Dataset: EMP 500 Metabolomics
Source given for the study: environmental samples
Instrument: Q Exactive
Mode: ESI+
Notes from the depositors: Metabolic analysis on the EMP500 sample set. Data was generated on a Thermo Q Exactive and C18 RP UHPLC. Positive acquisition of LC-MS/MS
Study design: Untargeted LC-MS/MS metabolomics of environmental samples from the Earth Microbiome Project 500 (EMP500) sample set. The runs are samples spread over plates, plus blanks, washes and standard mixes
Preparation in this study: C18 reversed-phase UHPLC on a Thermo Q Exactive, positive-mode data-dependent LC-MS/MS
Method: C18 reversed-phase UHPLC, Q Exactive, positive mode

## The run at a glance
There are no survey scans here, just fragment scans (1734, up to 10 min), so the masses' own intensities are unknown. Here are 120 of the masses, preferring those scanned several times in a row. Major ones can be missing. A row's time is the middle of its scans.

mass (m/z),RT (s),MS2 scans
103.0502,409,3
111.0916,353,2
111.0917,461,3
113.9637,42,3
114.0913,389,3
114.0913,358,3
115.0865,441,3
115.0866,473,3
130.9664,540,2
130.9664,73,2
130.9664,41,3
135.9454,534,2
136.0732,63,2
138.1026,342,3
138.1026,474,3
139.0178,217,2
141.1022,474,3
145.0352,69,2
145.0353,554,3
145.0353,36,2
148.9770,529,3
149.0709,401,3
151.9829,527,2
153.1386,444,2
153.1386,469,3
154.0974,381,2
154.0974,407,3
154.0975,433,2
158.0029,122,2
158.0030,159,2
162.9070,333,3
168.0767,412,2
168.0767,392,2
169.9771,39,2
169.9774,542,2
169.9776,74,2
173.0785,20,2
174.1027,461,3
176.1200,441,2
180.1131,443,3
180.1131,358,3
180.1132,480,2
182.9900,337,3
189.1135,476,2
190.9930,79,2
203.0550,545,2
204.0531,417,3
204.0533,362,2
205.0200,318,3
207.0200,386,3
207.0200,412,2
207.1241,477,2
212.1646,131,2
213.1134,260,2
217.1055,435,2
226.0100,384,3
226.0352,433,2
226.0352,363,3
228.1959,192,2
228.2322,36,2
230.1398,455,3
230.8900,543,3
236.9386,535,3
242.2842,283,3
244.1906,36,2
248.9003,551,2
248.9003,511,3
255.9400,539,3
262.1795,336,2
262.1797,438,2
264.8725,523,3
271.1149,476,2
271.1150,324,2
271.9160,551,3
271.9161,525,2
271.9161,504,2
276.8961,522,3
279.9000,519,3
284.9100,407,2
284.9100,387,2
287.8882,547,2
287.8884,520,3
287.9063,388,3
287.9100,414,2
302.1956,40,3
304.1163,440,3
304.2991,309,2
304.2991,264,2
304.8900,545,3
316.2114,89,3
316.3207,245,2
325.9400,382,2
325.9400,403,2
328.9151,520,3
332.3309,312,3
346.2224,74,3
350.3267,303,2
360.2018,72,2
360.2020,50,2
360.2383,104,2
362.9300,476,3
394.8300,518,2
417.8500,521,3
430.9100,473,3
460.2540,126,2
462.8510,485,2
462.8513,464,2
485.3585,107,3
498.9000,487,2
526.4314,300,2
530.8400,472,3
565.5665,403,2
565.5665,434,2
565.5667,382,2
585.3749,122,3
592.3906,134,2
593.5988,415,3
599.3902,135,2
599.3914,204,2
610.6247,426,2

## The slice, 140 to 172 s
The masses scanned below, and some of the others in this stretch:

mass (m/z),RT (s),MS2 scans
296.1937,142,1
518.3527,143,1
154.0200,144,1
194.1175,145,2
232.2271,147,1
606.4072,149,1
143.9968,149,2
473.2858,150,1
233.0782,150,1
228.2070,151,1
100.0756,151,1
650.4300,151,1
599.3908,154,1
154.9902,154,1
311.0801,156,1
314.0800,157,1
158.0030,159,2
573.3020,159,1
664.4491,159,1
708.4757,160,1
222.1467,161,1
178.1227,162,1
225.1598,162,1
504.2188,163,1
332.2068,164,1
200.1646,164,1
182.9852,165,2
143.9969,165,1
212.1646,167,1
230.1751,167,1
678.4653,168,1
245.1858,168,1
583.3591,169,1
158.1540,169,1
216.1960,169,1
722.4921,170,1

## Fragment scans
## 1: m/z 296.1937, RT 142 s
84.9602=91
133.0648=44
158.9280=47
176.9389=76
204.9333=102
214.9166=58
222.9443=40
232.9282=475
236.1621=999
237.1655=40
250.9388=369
The ion is C17H27O4+. The selected precursor is its M+1 isotope peak.

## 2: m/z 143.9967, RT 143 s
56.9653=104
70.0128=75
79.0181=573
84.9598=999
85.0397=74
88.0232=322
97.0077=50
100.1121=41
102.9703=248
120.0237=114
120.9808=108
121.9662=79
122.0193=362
Low-mass fragments fit 79.0181 C5H3O+.

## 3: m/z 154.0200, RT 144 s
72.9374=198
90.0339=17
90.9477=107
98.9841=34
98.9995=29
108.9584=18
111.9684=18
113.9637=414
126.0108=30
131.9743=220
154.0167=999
Reads as inorganic or metal-containing ion.

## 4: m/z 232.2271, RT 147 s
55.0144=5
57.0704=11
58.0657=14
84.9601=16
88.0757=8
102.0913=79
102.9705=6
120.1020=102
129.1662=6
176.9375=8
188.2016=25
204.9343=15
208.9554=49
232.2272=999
Likely formula C13H30NO2 ([M]+, ion C13H30NO2+).
Peaks: 57.0704 C4H9+ (loss of C9H21NO2); 58.0657 C3H8N+ (loss of C10H22O2); 88.0757 C4H10NO+ (loss of C9H20O); 102.0913 C5H12NO+ (loss of C8H18O); 120.1020 C5H14NO2+ (loss of C8H16); 188.2016 C11H26NO+ (loss of C2H4O); 232.2272 C13H30NO2+ (precursor)
Candidates for C13H30NO2 [M]+, with the chance of each: bis(2-hydroxyethyl)-methyl-octylazanium, CCCCCCCC[N+](C)(CCO)CCO, p=0.42; other, p=0.58

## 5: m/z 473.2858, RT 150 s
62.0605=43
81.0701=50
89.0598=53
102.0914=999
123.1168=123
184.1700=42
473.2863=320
Ion formula probably C23H41N2O8+.
Peaks: 62.0605 C2H8NO+; 81.0701 C6H9+; 89.0598 C4H9O2+; 102.0914 C5H12NO+; 123.1168 C9H15+; 184.1700 C11H22NO+; 473.2863 C23H41N2O8+ (precursor)

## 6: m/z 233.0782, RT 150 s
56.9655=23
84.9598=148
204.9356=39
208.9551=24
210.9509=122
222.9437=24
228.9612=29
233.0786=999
Reads as inorganic or metal-containing ion.

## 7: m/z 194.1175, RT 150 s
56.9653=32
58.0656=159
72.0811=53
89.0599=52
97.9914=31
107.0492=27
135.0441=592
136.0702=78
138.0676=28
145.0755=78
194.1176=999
Likely formula C11H16NO2 ([M]+, ion C11H16NO2+).
Peaks: 58.0656 C3H8N+ (loss of C8H8O2); 72.0811 C4H10N+ (loss of C7H6O2); 107.0492 C7H7O+ (loss of C4H9NO); 135.0441 C8H7O2+ (loss of C3H9N); 194.1176 C11H16NO2+ (precursor)
Candidates for C11H16NO2 [M]+, with the chance of each: (4-carboxyphenyl)methyl-trimethylazanium, C[N+](C)(C)Cc1ccc(C(=O)O)cc1, p=0.57; (3-carboxyphenyl)methyl-trimethylazanium, C[N+](C)(C)Cc1cccc(C(=O)O)c1, p=0.06; other, p=0.37

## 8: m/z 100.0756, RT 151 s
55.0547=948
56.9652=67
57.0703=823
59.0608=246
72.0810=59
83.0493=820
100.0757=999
The ion is C5H10NO+.
Peaks: 55.0547 C4H7+ (loss of CH3NO); 57.0703 C4H9+ (loss of HNCO); 72.0810 C4H10N+ (loss of CO); 83.0493 C5H7O+ (loss of NH3); 100.0757 C5H10NO+ (precursor)

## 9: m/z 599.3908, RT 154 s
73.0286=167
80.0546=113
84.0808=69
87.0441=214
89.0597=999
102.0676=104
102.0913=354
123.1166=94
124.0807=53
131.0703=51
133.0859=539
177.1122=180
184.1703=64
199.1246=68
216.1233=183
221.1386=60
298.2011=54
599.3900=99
Low-mass fragments fit 123.1166 C9H15+, 89.0597 C4H9O2+, 87.0441 C4H7O2+, 84.0808 C5H10N+, 73.0286 C3H5O2+. Possible markers: 89.0597 (polyethylene glycol unit). Formula candidates: C31H55N2O9+ 0.36.

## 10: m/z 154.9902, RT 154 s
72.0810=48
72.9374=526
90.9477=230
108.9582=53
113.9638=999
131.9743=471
Reads as inorganic or metal-containing ion.

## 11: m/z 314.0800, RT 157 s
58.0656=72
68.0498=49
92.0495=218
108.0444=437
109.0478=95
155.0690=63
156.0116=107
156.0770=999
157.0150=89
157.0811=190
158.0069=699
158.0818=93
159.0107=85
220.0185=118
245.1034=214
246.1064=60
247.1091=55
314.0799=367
Formula candidates: C12H16N3O5S+ 0.53. The first would be C12H15N3O5S as [M+H]+. Under C12H16N3O5S+: assigned product ions: 220.0185 C9H6N3O2S+, 156.0770 C6H10N3O2+, 156.0116 C6H6NO2S+, 108.0444 C6H6NO+, 92.0495 C6H6N+, 68.0498 C4H6N+, 58.0656 C3H8N+.

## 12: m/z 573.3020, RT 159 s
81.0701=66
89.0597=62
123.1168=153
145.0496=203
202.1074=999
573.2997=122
Low-mass fragments fit 123.1168 C9H15+, 89.0597 C4H9O2+, 81.0701 C6H9+.

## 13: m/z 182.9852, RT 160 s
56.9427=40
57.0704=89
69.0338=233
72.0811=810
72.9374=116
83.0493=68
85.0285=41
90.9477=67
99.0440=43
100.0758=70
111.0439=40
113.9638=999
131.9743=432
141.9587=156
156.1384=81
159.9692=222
Reads as iron adduct ion (FeC5H7N2O2+).

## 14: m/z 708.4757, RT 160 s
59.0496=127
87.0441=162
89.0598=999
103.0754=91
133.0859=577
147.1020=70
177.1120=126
Likely formula C32H66O15 ([M+NH4]+, ion C32H70NO15+). Likely class: Organooxygen compounds.
Peaks: 59.0496 C3H7O+; 87.0441 C4H7O2+; 89.0598 C4H9O2+; 103.0754 C5H11O2+; 133.0859 C6H13O3+; 147.1020 C7H15O3+; 177.1120 C8H17O4+

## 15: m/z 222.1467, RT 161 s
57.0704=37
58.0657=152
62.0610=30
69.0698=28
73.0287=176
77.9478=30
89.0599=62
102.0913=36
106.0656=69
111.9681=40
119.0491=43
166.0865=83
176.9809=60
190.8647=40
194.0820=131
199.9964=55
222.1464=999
Ion formula probably C11H21NNaO2+. Another ion of the same compound would help confirm this.
Peaks: 57.0704 C4H9+ (loss of C7H12NNaO2); 58.0657 C3H8N+ (loss of C8H13NaO2); 62.0610 C2H8NO+ (loss of C9H13NaO); 69.0698 C5H9+ (loss of C6H12NNaO2); 73.0287 C3H5O2+ (loss of C8H16NNa); 102.0913 C5H12NO+ (loss of C6H9NaO); 106.0656 C7H8N+; 222.1464 C11H21NNaO2+ (precursor)

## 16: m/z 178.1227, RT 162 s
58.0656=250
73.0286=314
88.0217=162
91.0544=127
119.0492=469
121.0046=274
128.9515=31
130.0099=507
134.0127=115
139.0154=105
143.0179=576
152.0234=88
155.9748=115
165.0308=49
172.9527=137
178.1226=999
Ion formula probably C11H16NO+. Much of the strong signal is not assigned to this ion.

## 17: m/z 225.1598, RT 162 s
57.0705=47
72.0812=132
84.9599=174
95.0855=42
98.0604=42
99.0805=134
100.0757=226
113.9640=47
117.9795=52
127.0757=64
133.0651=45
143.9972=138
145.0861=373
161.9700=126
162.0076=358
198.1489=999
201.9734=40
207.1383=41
Ion formula probably C12H21N2O2+.
Peaks: 57.0705 C4H9+ (loss of C8H12N2O2); 72.0812 C4H10N+ (loss of C8H11NO2); 95.0855 C7H11+ (loss of C5H10N2O2); 98.0604 C5H8NO+ (loss of C7H13NO); 99.0805 C6H11O+ (loss of C6H10N2O); 100.0757 C5H10NO+ (loss of C7H11NO); 127.0757 C7H11O2+ (loss of C5H10N2); 133.0651 C9H9O+; 198.1489 C11H20NO2+ (loss of HCN)

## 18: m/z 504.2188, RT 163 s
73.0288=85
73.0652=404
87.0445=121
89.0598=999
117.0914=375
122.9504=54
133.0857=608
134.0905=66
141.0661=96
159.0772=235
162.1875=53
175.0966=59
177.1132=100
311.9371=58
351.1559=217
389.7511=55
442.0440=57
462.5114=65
Low-mass fragments fit 141.0661 C6H9N2O2+, 117.0914 C6H13O2+, 89.0598 C4H9O2+, 87.0445 C4H7O2+, 73.0652 C4H9O+, 73.0288 C3H5O2+. Possible markers: 89.0598 (polyethylene glycol unit). Formula candidates: C21H34N3O11+ 0.12.

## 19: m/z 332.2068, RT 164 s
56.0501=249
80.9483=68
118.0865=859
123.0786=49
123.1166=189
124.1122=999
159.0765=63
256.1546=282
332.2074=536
Likely formula C16H29NO6 ([M+H]+, ion C16H30NO6+).
Peaks: 56.0501 C3H6N+; 118.0865 C5H12NO2+; 123.1166 C9H15+; 124.1122 C8H14N+; 256.1546 C13H22NO4+ (loss of C3H8O2); 332.2074 C16H30NO6+ (precursor)

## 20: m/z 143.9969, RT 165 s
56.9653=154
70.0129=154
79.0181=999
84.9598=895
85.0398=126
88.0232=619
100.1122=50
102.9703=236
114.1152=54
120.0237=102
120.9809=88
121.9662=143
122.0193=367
Low-mass fragments fit 79.0181 C5H3O+.

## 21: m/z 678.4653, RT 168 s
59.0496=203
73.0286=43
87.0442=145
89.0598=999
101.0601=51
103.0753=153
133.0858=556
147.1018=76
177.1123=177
Likely formula C31H64O14 ([M+NH4]+, ion C31H68NO14+). Likely class: Organooxygen compounds.
Peaks: 59.0496 C3H7O+; 73.0286 C3H5O2+; 87.0442 C4H7O2+; 89.0598 C4H9O2+; 101.0601 C5H9O2+; 103.0753 C5H11O2+; 133.0858 C6H13O3+; 147.1018 C7H15O3+; 177.1123 C8H17O4+

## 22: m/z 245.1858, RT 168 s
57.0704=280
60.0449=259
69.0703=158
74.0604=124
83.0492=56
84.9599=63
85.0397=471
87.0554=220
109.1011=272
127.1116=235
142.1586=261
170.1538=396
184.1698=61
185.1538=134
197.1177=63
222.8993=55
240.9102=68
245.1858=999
Ion formula probably C12H25N2O3+.
Peaks: 57.0704 C4H9+ (loss of C8H16N2O3); 60.0449 C2H6NO+ (loss of C10H19NO2); 69.0703 C5H9+ (loss of C7H16N2O3); 74.0604 C3H8NO+ (loss of C9H17NO2); 83.0492 C5H7O+ (loss of C7H18N2O2); 85.0397 C3H5N2O+ (loss of C9H20O2); 87.0554 C3H7N2O+ (loss of C9H18O2); 109.1011 C8H13+ (loss of C4H12N2O3); 127.1116 C8H15O+ (loss of C4H10N2O2); 142.1586 C9H20N+ (loss of C3H5NO3); 170.1538 C10H20NO+ (loss of C2H5NO2); 184.1698 C11H22NO+ (loss of CH3NO2); 185.1538 C11H21O2+ (loss of CH4N2O); 245.1858 C12H25N2O3+ (precursor)

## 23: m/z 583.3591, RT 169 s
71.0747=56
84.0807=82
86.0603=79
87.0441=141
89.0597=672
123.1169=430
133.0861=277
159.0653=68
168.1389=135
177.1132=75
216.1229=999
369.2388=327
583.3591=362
Low-mass fragments fit 168.1389 C10H18NO+, 133.0861 C6H13O3+, 123.1169 C9H15+, 89.0597 C4H9O2+, 87.0441 C4H7O2+, 86.0603 C4H8NO+, 84.0807 C5H10N+. Possible markers: 133.0861 (polyethylene glycol unit), 89.0597 (polyethylene glycol unit). Formula candidates: C30H51N2O9+ 0.29.

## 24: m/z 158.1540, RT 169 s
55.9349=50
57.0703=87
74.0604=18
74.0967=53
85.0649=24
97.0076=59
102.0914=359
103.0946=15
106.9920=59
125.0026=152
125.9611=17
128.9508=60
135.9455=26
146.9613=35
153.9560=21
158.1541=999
Likely formula C9H19NO ([M+H]+, ion C9H20NO+).
Peaks: 57.0703 C4H9+ (loss of C5H11NO); 74.0604 C3H8NO+ (loss of C6H12); 74.0967 C4H12N+ (loss of C5H8O); 85.0649 C5H9O+ (loss of C4H11N); 102.0914 C5H12NO+ (loss of C4H8); 158.1541 C9H20NO+ (precursor)
Candidates for C9H19NO [M+H]+, with the chance of each: 3-methyl-N-(2-methylpropyl)butanamide, CC(C)CNC(=O)CC(C)C, p=0.06; N-(2-methylpropyl)pentanamide, CCCCC(=O)NCC(C)C, p=0.06; N,N-dibutylformamide, CCCCN(C=O)CCCC, p=0.05; other, p=0.83

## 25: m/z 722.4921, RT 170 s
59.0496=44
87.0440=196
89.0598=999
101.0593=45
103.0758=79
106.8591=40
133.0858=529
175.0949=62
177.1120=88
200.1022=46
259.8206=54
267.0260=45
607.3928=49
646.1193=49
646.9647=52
Low-mass fragments fit 103.0758 C5H11O2+, 89.0598 C4H9O2+, 87.0440 C4H7O2+. Possible markers: 89.0598 (polyethylene glycol unit).

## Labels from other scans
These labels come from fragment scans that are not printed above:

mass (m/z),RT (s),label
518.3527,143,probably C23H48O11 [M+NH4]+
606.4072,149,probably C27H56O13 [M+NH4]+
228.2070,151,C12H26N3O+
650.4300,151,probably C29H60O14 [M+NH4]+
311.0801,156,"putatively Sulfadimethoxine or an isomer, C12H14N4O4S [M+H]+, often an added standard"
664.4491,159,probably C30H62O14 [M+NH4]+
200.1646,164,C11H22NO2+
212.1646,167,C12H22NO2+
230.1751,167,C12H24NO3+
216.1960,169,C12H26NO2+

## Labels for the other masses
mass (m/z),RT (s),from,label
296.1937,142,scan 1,perhaps an isotope peak of C17H27O4+
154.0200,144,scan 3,probably an inorganic or metal-containing ion
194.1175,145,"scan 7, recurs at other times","probably C11H16NO2 [M]+ (perhaps background, or a peak's tail)"
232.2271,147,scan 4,probably C13H30NO2 [M]+
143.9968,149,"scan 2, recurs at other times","unlabelled (perhaps background, or a peak's tail)"
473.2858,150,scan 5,tentatively C23H41N2O8+
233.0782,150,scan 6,probably an inorganic or metal-containing ion
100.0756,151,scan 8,C5H10NO+
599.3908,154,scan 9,unlabelled
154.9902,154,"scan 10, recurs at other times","probably an inorganic or metal-containing ion (perhaps background, or a peak's tail)"
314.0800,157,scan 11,unlabelled
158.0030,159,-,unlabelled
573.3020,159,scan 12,unlabelled
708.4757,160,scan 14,probably C32H66O15 [M+NH4]+
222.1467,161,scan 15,tentatively C11H21NNaO2+
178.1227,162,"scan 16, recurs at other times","tentatively C11H16NO+ (the spectrum may be mixed) (perhaps background, or a peak's tail)"
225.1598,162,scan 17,tentatively C12H21N2O2+
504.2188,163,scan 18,unlabelled
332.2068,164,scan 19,probably C16H29NO6 [M+H]+
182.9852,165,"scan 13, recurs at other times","probably an iron adduct ion (perhaps background, or a peak's tail)"
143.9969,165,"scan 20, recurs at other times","unlabelled (perhaps background, or a peak's tail)"
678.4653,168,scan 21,probably C31H64O14 [M+NH4]+
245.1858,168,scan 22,tentatively C12H25N2O3+
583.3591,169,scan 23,unlabelled
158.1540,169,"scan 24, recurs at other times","probably C9H19NO [M+H]+ (perhaps background, or a peak's tail)"
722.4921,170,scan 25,unlabelled